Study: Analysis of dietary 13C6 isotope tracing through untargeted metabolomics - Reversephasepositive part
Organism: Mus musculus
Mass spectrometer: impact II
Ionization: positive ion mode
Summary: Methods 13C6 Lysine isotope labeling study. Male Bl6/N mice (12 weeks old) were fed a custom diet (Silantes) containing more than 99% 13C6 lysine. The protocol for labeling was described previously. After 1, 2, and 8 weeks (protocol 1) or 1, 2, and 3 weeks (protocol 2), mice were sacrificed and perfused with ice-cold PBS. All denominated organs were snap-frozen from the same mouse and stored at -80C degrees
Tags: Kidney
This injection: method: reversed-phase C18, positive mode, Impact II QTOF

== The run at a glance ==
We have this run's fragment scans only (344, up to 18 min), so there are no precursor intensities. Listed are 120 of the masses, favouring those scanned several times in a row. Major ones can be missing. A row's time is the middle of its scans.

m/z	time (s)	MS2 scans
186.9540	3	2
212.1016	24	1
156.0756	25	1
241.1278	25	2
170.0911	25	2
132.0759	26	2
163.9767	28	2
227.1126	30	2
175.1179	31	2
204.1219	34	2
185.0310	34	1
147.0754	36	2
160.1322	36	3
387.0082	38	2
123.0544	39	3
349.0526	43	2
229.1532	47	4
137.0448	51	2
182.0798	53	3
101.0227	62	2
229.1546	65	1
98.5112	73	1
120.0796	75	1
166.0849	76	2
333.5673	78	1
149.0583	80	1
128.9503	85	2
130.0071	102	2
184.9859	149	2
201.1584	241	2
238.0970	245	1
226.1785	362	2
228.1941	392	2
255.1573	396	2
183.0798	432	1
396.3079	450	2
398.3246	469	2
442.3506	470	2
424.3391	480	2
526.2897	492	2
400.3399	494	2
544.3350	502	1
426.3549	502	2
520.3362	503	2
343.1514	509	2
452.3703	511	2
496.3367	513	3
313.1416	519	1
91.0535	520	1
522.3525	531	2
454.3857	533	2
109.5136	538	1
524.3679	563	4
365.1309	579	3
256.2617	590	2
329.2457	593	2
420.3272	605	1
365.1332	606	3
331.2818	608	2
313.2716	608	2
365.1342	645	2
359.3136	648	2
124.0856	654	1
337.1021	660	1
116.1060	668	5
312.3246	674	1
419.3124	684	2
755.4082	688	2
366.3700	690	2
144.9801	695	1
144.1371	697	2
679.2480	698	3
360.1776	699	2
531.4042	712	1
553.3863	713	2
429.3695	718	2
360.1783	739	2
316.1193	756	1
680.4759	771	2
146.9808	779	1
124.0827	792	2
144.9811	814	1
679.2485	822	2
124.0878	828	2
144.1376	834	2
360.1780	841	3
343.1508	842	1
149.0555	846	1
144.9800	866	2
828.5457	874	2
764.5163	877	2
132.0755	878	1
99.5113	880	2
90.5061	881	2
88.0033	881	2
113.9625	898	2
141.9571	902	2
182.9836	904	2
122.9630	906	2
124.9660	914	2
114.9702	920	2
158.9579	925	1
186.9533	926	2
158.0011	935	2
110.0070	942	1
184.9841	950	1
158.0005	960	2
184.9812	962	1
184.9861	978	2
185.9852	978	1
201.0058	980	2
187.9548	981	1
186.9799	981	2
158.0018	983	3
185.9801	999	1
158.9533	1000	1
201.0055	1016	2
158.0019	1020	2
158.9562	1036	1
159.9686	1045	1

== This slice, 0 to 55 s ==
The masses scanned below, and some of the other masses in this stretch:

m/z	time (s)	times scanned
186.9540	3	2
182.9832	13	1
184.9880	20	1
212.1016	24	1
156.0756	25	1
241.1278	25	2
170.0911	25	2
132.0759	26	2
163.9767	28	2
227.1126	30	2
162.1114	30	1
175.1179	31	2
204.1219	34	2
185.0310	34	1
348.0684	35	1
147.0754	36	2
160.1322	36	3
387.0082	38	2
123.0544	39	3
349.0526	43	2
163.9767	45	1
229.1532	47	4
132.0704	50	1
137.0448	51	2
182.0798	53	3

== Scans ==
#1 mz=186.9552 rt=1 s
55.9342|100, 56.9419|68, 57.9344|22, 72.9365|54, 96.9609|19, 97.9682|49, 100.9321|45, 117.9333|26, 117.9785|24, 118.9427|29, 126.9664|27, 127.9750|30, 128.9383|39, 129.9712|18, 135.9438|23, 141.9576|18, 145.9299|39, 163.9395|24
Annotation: Reads as inorganic or metal-containing ion. Confidence 0.80.

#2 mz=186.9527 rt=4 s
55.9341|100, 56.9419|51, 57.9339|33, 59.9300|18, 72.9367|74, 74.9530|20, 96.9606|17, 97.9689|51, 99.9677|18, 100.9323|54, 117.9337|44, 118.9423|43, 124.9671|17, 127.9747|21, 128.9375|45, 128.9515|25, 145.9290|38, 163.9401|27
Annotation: Reads as inorganic or metal-containing ion. Confidence 0.80.

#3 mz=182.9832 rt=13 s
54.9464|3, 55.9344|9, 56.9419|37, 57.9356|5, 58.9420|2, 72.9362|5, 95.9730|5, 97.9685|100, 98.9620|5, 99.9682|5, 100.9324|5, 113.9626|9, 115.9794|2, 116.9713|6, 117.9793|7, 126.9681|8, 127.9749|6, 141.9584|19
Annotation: Reads as inorganic or metal-containing ion. Confidence 0.80.

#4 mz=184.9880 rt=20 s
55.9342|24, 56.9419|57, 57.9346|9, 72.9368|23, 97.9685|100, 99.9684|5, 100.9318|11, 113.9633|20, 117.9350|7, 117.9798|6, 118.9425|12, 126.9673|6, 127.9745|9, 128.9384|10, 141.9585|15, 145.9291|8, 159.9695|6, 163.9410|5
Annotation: Reads as inorganic or metal-containing ion. Confidence 0.80.

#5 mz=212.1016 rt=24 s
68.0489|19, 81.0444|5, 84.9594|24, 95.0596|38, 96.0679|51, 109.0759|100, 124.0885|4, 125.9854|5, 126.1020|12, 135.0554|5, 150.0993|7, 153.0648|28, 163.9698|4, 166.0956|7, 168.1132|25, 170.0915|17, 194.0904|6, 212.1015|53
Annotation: Likely N-Acetyl-3-methylhistidine, CC(=O)NC(Cc1cncn1C)C(=O)O (C9H13N3O3, [M+H]+). Confidence 0.76. Class: Carboxylic acids and derivatives.
Peaks:
- 212.1015 C9H14N3O3+ precursor
- 170.0915 C7H12N3O2+ loss of C2H2O
- 168.1132 C8H14N3O+ loss of CO2
- 153.0648 C7H9N2O2+ (piece *C(Cc1cncn1C)C(=O)O)
- 135.0554 C7H7N2O+ loss of C2H7NO2
- 126.1020 C6H12N3+ loss of C3H2O3
- 109.0759 C6H9N2+ loss of C3H5NO3
- 95.0596 C5H7N2+ (piece *Cc1cncn1C)
- 81.0444 C4H5N2+ (piece *c1cncn1C)
- 68.0489 C4H6N+ loss of C5H8N2O3
Structure candidates for C9H13N3O3 [M+H]+, most likely first:
- N-Acetyl-3-methylhistidine, CC(=O)NC(Cc1cncn1C)C(=O)O (0.76)
- N-Acetyl-1-methyl-histidine, CC(=O)NC(Cc1cn(C)cn1)C(=O)O (0.03)
- other (0.21)

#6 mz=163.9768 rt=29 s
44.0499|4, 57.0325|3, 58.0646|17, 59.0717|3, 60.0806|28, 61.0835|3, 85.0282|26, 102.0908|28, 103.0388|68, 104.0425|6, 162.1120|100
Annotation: Unknown.

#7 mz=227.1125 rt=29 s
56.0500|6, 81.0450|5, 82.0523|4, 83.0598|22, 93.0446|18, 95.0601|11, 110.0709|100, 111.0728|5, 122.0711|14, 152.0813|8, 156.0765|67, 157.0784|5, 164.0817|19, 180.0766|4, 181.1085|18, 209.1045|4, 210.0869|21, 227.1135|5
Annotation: Putatively Carnosine (C9H14N4O3, [M+H]+): NCCC(=O)NC(Cc1c[nH]cn1)C(=O)O. Belongs to Peptidomimetics.
Peaks:
- 227.1135 C9H15N4O3+ precursor
- 210.0869 C9H12N3O3+ loss of NH3
- 181.1085 C8H13N4O+ loss of CH2O2
- 180.0766 C8H10N3O2+ loss of CH5NO
- 164.0817 C8H10N3O+ loss of CH5NO2
- 156.0765 C6H10N3O2+ (piece *NC(Cc1c[nH]cn1)C(=O)O)
- 152.0813 C7H10N3O+ loss of C2H5NO2
- 122.0711 C6H8N3+ loss of C3H7NO3
- 110.0709 C5H8N3+ histidine immonium
- 95.0601 C5H7N2+ loss of C4H8N2O3
- 93.0446 C5H5N2+ loss of C4H10N2O3
- 83.0598 C4H7N2+ (piece *Cc1c[nH]cn1)
- 81.0450 C4H5N2+ (piece *Cc1c[nH]cn1)
- 56.0500 C3H6N+ loss of C6H9N3O3

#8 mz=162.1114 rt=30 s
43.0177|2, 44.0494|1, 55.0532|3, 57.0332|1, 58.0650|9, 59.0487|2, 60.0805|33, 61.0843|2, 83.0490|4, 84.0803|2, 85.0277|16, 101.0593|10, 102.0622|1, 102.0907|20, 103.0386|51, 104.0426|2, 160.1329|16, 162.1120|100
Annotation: Composition C7H16NO3+; not identified further. Confidence 1.00.
Peaks:
- 162.1120 C7H16NO3+ precursor
- 103.0386 C4H7O3+ loss of C3H9N
- 102.0907 C5H12NO+ loss of C2H4O2
- 101.0593 C5H9O2+ loss of C2H7NO
- 85.0277 C4H5O2+
- 83.0490 C5H7O+
- 60.0805 C3H10N+ loss of C4H6O3
- 58.0650 C3H8N+ loss of C4H8O3
- 55.0532 C4H7+ loss of C3H9NO3
- 43.0177 C2H3O+ loss of C5H13NO2

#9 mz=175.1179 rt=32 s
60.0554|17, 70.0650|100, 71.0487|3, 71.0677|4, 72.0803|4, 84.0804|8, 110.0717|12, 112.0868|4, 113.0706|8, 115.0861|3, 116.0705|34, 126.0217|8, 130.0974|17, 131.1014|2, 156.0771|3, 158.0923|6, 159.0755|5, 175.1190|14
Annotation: Level 3: C6H14N4O2 | [M+H]+ | Arginine or isomer | N=C(N)NCCCC(N)C(=O)O. (Carboxylic acids and derivatives).
Peaks:
- 175.1190 C6H15N4O2+ precursor
- 158.0923 C6H12N3O2+ loss of NH3
- 130.0974 C5H12N3O+ loss of CH3NO
- 116.0705 C5H10NO2+ loss of CH5N3
- 112.0868 C5H10N3+ loss of CH5NO2
- 72.0803 C4H10N+ loss of C2H5N3O2
- 71.0487 C4H7O+ loss of C2H8N4O
- 70.0650 C4H8N+ loss of C2H7N3O2

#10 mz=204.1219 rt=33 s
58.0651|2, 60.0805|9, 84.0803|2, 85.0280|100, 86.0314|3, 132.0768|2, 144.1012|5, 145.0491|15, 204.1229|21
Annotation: Acetylcarnitine, C9H18NO4, [M]+, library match (level 2). SMILES CC(=O)OC(CC(=O)O)C[N+](C)(C)C.
Peaks:
- 204.1229 C9H18NO4+ precursor
- 145.0491 C6H9O4+ (piece *CC(CC(=O)O)OC(C)=O)
- 144.1012 C7H14NO2+ loss of C2H4O2
- 85.0280 C4H5O2+ acylcarnitine marker
- 60.0805 C3H10N+ protonated trimethylamine

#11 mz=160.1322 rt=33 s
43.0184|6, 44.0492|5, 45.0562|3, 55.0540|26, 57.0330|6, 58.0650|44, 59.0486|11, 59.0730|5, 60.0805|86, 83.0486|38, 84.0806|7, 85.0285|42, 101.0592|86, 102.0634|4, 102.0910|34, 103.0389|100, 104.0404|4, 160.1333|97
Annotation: Composition C8H18NO2+; not identified further. Confidence 1.00. Class: Organonitrogen compounds.
Peaks:
- 160.1333 C8H18NO2+ precursor
- 102.0910 C5H12NO+ loss of C3H6O
- 101.0592 C5H9O2+ loss of C3H9N
- 85.0285 C4H5O2+
- 84.0806 C5H10N+ loss of C3H8O2
- 83.0486 C5H7O+
- 60.0805 C3H10N+ loss of C5H8O2
- 59.0486 C3H7O+ loss of C5H11NO
- 58.0650 C3H8N+ loss of C5H10O2
- 57.0330 C3H5O+ loss of C5H13NO
- 55.0540 C4H7+ loss of C4H11NO2
- 44.0492 C2H6N+ loss of C6H12O2
- 43.0184 C2H3O+ loss of C6H15NO

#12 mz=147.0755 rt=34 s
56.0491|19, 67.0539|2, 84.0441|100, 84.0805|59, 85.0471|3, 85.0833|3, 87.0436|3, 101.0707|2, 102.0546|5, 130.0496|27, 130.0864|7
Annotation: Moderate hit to Glutamine, NC(=O)CCC(N)C(=O)O; C5H10N2O3 as [M+H]+. The formula is firmer than the structure. Belongs to Carboxylic acids and derivatives.
Peaks:
- 130.0496 C5H8NO3+ loss of NH3
- 102.0546 C4H8NO2+ loss of CH3NO
- 101.0707 C4H9N2O+ loss of CH2O2
- 84.0441 C4H6NO+ loss of CH5NO2
- 56.0491 C3H6N+ loss of C2H5NO3

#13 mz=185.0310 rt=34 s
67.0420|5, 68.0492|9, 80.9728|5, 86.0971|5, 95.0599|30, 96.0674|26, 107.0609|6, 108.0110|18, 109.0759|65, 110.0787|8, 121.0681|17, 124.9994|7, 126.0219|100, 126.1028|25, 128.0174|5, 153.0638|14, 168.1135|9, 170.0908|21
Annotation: Elutes with scan 12, and the two masses fit one molecule, C5H10N2O3, as [M+H]+ there and [M+K]+ here. That would make the ion C5H10KN2O3+.

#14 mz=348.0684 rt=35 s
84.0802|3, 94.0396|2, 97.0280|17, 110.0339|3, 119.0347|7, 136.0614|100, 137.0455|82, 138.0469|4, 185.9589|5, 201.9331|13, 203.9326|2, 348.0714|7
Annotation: Putatively adenosine 5'-monophosphate (C10H14N5O7P, [M+H]+): Nc1ncnc2c1ncn2C1OC(COP(=O)(O)O)C(O)C1O. Class: Nucleosides, nucleotides, and analogues / Purine nucleotides.
Peaks:
- 348.0714 C10H15N5O7P+ precursor
- 137.0455 C5H5N4O+
- 136.0614 C5H6N5+ protonated adenine
- 119.0347 C5H3N4+
- 97.0280 C5H5O2+
- 94.0396 C4H4N3+

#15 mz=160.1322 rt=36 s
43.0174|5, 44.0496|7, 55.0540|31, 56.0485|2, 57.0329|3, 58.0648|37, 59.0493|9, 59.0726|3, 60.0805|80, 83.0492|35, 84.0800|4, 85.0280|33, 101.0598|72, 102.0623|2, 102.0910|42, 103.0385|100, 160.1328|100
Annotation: Composition C8H18NO2+; not identified further. Confidence 1.00.
Peaks:
- 160.1328 C8H18NO2+ precursor
- 102.0910 C5H12NO+ loss of C3H6O
- 101.0598 C5H9O2+ loss of C3H9N
- 85.0280 C4H5O2+
- 83.0492 C5H7O+
- 60.0805 C3H10N+ loss of C5H8O2
- 59.0493 C3H7O+ loss of C5H11NO
- 58.0648 C3H8N+ loss of C5H10O2
- 55.0540 C4H7+ loss of C4H11NO2
- 44.0496 C2H6N+ loss of C6H12O2
- 43.0174 C2H3O+ loss of C6H15NO

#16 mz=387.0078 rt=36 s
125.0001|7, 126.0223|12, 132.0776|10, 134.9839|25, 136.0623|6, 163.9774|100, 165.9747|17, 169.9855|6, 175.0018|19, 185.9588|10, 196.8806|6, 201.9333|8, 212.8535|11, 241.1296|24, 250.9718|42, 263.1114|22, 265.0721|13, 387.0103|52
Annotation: Tentative formulas, best first: C10H13KN4O8P+ 0.57. The first would be C10H13N4O8P as [M+K]+.

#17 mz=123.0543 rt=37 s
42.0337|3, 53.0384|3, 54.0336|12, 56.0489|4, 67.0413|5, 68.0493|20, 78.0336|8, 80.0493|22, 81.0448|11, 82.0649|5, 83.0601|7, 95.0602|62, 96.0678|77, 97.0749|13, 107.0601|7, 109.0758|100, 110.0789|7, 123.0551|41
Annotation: Composition C6H7N2O+; not identified further. Much of the strong signal is not assigned to this ion.

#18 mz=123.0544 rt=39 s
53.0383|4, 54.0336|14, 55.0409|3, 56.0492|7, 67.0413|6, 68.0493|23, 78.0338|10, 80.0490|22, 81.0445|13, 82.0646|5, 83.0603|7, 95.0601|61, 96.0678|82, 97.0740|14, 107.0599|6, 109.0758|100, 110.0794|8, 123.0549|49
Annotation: Composition C6H7N2O+; not identified further. Much of the strong signal is not assigned to this ion.

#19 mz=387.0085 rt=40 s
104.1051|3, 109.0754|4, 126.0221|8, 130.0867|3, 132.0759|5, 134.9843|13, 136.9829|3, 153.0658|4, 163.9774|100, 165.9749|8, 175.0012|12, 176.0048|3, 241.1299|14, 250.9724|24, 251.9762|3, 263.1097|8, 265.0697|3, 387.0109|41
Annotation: [M+K]+ of C10H13N4O8P; best candidate, uncertain: Inosine-5'-monophosphate, O=c1nc[nH]c2c1ncn2C1OC(COP(=O)(O)O)C(O)C1O. Another ion of the same compound would help confirm this. Confidence 0.52.
Peaks:
- 387.0109 C10H13KN4O8P+ precursor
- 153.0658 C7H9N2O2+
- 132.0759 C4H10N3O2+

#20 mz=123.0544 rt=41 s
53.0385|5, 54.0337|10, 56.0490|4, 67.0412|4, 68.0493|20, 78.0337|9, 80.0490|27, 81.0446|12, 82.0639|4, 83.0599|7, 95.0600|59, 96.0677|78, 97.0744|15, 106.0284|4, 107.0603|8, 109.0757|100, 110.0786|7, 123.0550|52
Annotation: Composition C6H7N2O+; not identified further. Much of the strong signal is not assigned to this ion.

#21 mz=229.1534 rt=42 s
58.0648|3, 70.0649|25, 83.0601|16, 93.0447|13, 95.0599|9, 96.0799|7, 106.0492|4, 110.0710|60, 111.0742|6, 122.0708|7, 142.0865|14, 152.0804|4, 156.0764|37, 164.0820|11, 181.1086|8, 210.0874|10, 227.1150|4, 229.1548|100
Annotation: Composition C11H21N2O3+; not identified further. This scan alone may not settle the call.

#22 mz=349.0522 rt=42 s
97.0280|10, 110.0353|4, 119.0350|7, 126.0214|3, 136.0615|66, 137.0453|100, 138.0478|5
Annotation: Comes out with scan 19, and the two masses fit one molecule, C10H13N4O8P, as [M+K]+ there and [M+H]+ here. [M+H]+ of C10H13N4O8P; best candidate, uncertain: Inosine-5'-monophosphate, O=c1nc[nH]c2c1ncn2C1OC(COP(=O)(O)O)C(O)C1O. Confidence 0.67. Class: Purine nucleotides.
Peaks:
- 137.0453 C5H5N4O+
- 119.0350 C5H3N4+
- 97.0280 C5H5O2+
Structure candidates for C10H13N4O8P [M+H]+, most likely first:
- Inosine-5'-monophosphate, O=c1nc[nH]c2c1ncn2C1OC(COP(=O)(O)O)C(O)C1O (0.67)
- other (0.33)

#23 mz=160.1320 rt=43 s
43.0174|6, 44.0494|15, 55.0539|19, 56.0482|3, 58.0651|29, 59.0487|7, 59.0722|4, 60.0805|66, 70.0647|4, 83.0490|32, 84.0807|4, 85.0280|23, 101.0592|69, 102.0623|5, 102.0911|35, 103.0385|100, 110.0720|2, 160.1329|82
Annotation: Composition C8H18NO2+; not identified further. Confidence 1.00. Class: Organonitrogen compounds.
Peaks:
- 160.1329 C8H18NO2+ precursor
- 102.0911 C5H12NO+ loss of C3H6O
- 101.0592 C5H9O2+ loss of C3H9N
- 85.0280 C4H5O2+
- 84.0807 C5H10N+ loss of C3H8O2
- 83.0490 C5H7O+
- 60.0805 C3H10N+ loss of C5H8O2
- 59.0487 C3H7O+ loss of C5H11NO
- 58.0651 C3H8N+ loss of C5H10O2
- 55.0539 C4H7+ loss of C4H11NO2
- 44.0494 C2H6N+ loss of C6H12O2
- 43.0174 C2H3O+ loss of C6H15NO

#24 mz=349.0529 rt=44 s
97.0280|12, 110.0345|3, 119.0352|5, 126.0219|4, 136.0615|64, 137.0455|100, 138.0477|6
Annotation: Elutes with scan 19, and together they fit one molecule, C10H13N4O8P, as [M+K]+ there and [M+H]+ here. [M+H]+ of C10H13N4O8P; best candidate, uncertain: Inosine-5'-monophosphate, O=c1nc[nH]c2c1ncn2C1OC(COP(=O)(O)O)C(O)C1O. Confidence 0.67. Class: Purine nucleotides.
Peaks:
- 137.0455 C5H5N4O+
- 119.0352 C5H3N4+
- 97.0280 C5H5O2+
Structure candidates for C10H13N4O8P [M+H]+, most likely first:
- Inosine-5'-monophosphate, O=c1nc[nH]c2c1ncn2C1OC(COP(=O)(O)O)C(O)C1O (0.67)
- other (0.33)

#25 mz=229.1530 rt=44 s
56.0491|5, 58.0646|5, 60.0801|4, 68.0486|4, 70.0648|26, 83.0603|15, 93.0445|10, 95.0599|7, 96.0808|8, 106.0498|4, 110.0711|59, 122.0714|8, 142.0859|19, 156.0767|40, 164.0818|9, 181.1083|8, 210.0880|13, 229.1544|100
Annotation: Composition C11H21N2O3+; not identified further. Confidence 0.95. Class: Carboxylic acids and derivatives. This scan alone may not settle the call.
Peaks:
- 229.1544 C11H21N2O3+ precursor
- 181.1083 C10H15NO2+•
- 164.0818 C10H12O2+•
- 142.0859 C7H12NO2+ loss of C4H9NO
- 122.0714 C8H10O+•
- 106.0498 C3H8NO3+ loss of C8H13N
- 96.0808 C6H10N+ loss of C5H11NO3
- 95.0599 C5H7N2+ loss of C6H14O3
- 93.0445 C5H5N2+
- 83.0603 C4H7N2+ loss of C7H14O3
- 70.0648 C4H8N+ loss of C7H13NO3
- 68.0486 C4H6N+ loss of C7H15NO3
- 60.0801 C3H10N+ loss of C8H11NO3
- 58.0646 C3H8N+ loss of C8H13NO3
- 56.0491 C3H6N+ loss of C8H15NO3

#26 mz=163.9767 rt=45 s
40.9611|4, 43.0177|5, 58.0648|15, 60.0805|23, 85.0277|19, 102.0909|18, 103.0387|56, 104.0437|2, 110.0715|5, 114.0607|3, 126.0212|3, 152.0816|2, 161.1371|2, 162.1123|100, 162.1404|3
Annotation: Unassigned.

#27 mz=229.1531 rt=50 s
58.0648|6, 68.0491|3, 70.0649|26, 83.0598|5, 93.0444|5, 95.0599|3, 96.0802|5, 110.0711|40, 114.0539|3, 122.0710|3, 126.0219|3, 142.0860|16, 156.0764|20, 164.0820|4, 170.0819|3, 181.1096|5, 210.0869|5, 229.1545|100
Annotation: Composition C11H21N2O3+; not identified further. Confidence 0.91.
Peaks:
- 229.1545 C11H21N2O3+ precursor
- 181.1096 C10H15NO2+•
- 142.0860 C7H12NO2+ loss of C4H9NO
- 114.0539 C5H8NO2+ loss of C6H13NO
- 96.0802 C6H10N+ loss of C5H11NO3
- 95.0599 C5H7N2+ loss of C6H14O3
- 93.0444 C5H5N2+
- 83.0598 C4H7N2+ loss of C7H14O3
- 70.0649 C4H8N+ loss of C7H13NO3
- 68.0491 C4H6N+ loss of C7H15NO3
- 58.0648 C3H8N+ loss of C8H13NO3

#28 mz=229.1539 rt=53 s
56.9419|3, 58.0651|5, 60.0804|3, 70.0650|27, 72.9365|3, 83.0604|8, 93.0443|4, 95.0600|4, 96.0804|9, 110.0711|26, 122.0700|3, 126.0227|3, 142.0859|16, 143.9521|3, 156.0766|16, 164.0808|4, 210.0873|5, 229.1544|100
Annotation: Likely Tmap, CC(C(=O)N1CCCC1C(=O)[O-])[N+](C)(C)C (C11H21N2O3, [M]+). Confidence 0.71.
Peaks:
- 229.1544 C11H21N2O3+ precursor
- 142.0859 C7H12NO2+ loss of C4H9NO
- 96.0804 C6H10N+ loss of C5H11NO3
- 95.0600 C5H7N2+ loss of C6H14O3
- 93.0443 C5H5N2+
- 83.0604 C4H7N2+ loss of C7H14O3
- 70.0650 C4H8N+ pyrrolinium (proline/pyrrolidine immonium)
- 60.0804 C3H10N+ protonated trimethylamine
- 58.0651 C3H8N+ loss of C8H13NO3
Structure candidates for C11H20N2O3 [M]+, most likely first:
- Tmap, CC(C(=O)N1CCCC1C(=O)[O-])[N+](C)(C)C (0.71)
- other (0.29)

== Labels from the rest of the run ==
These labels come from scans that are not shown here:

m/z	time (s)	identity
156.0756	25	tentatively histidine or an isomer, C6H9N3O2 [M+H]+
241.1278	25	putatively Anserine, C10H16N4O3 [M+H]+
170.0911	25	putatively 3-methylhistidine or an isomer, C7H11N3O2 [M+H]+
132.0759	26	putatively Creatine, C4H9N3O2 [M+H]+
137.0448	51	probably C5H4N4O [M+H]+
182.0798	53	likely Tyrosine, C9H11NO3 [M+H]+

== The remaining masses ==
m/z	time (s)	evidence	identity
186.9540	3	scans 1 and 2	probably an inorganic or metal-containing ion
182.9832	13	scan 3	probably an inorganic or metal-containing ion
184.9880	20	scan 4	probably an inorganic or metal-containing ion
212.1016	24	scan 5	likely N-Acetyl-3-methylhistidine, C9H13N3O3 [M+H]+
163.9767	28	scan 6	unknown
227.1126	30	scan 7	putatively Carnosine, C9H14N4O3 [M+H]+
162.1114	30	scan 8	C7H16NO3+
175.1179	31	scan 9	tentatively Arginine or an isomer, C6H14N4O2 [M+H]+
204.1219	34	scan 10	putatively Acetylcarnitine, C9H18NO4 [M]+
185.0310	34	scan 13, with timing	probably [M+K]+ of the molecule that gives 147.0754 (tentatively Glutamine or an isomer)
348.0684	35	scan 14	putatively adenosine 5'-monophosphate, C10H14N5O7P [M+H]+
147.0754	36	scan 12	tentatively Glutamine or an isomer, C5H10N2O3 [M+H]+
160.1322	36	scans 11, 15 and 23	C8H18NO2+
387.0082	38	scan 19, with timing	probably [M+K]+ of the molecule that gives 349.0526 (tentatively Inosine-5'-monophosphate)
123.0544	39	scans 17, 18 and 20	probably C6H7N2O+ (the spectrum may be mixed)
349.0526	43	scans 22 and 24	tentatively Inosine-5'-monophosphate, C10H13N4O8P [M+H]+
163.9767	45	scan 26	unknown
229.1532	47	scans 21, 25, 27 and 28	likely Tmap, C11H21N2O3 [M]+
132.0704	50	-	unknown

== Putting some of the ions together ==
- At 36 s, 2 masses probably come from one molecule, tentatively Glutamine or an isomer (C5H10N2O3): 147.0754 [M+H]+ and 185.0310 [M+K]+.
- At 43 s, 2 masses probably come from one molecule, tentatively Inosine-5'-monophosphate (C10H13N4O8P): 349.0526 [M+H]+ and 387.0082 [M+K]+.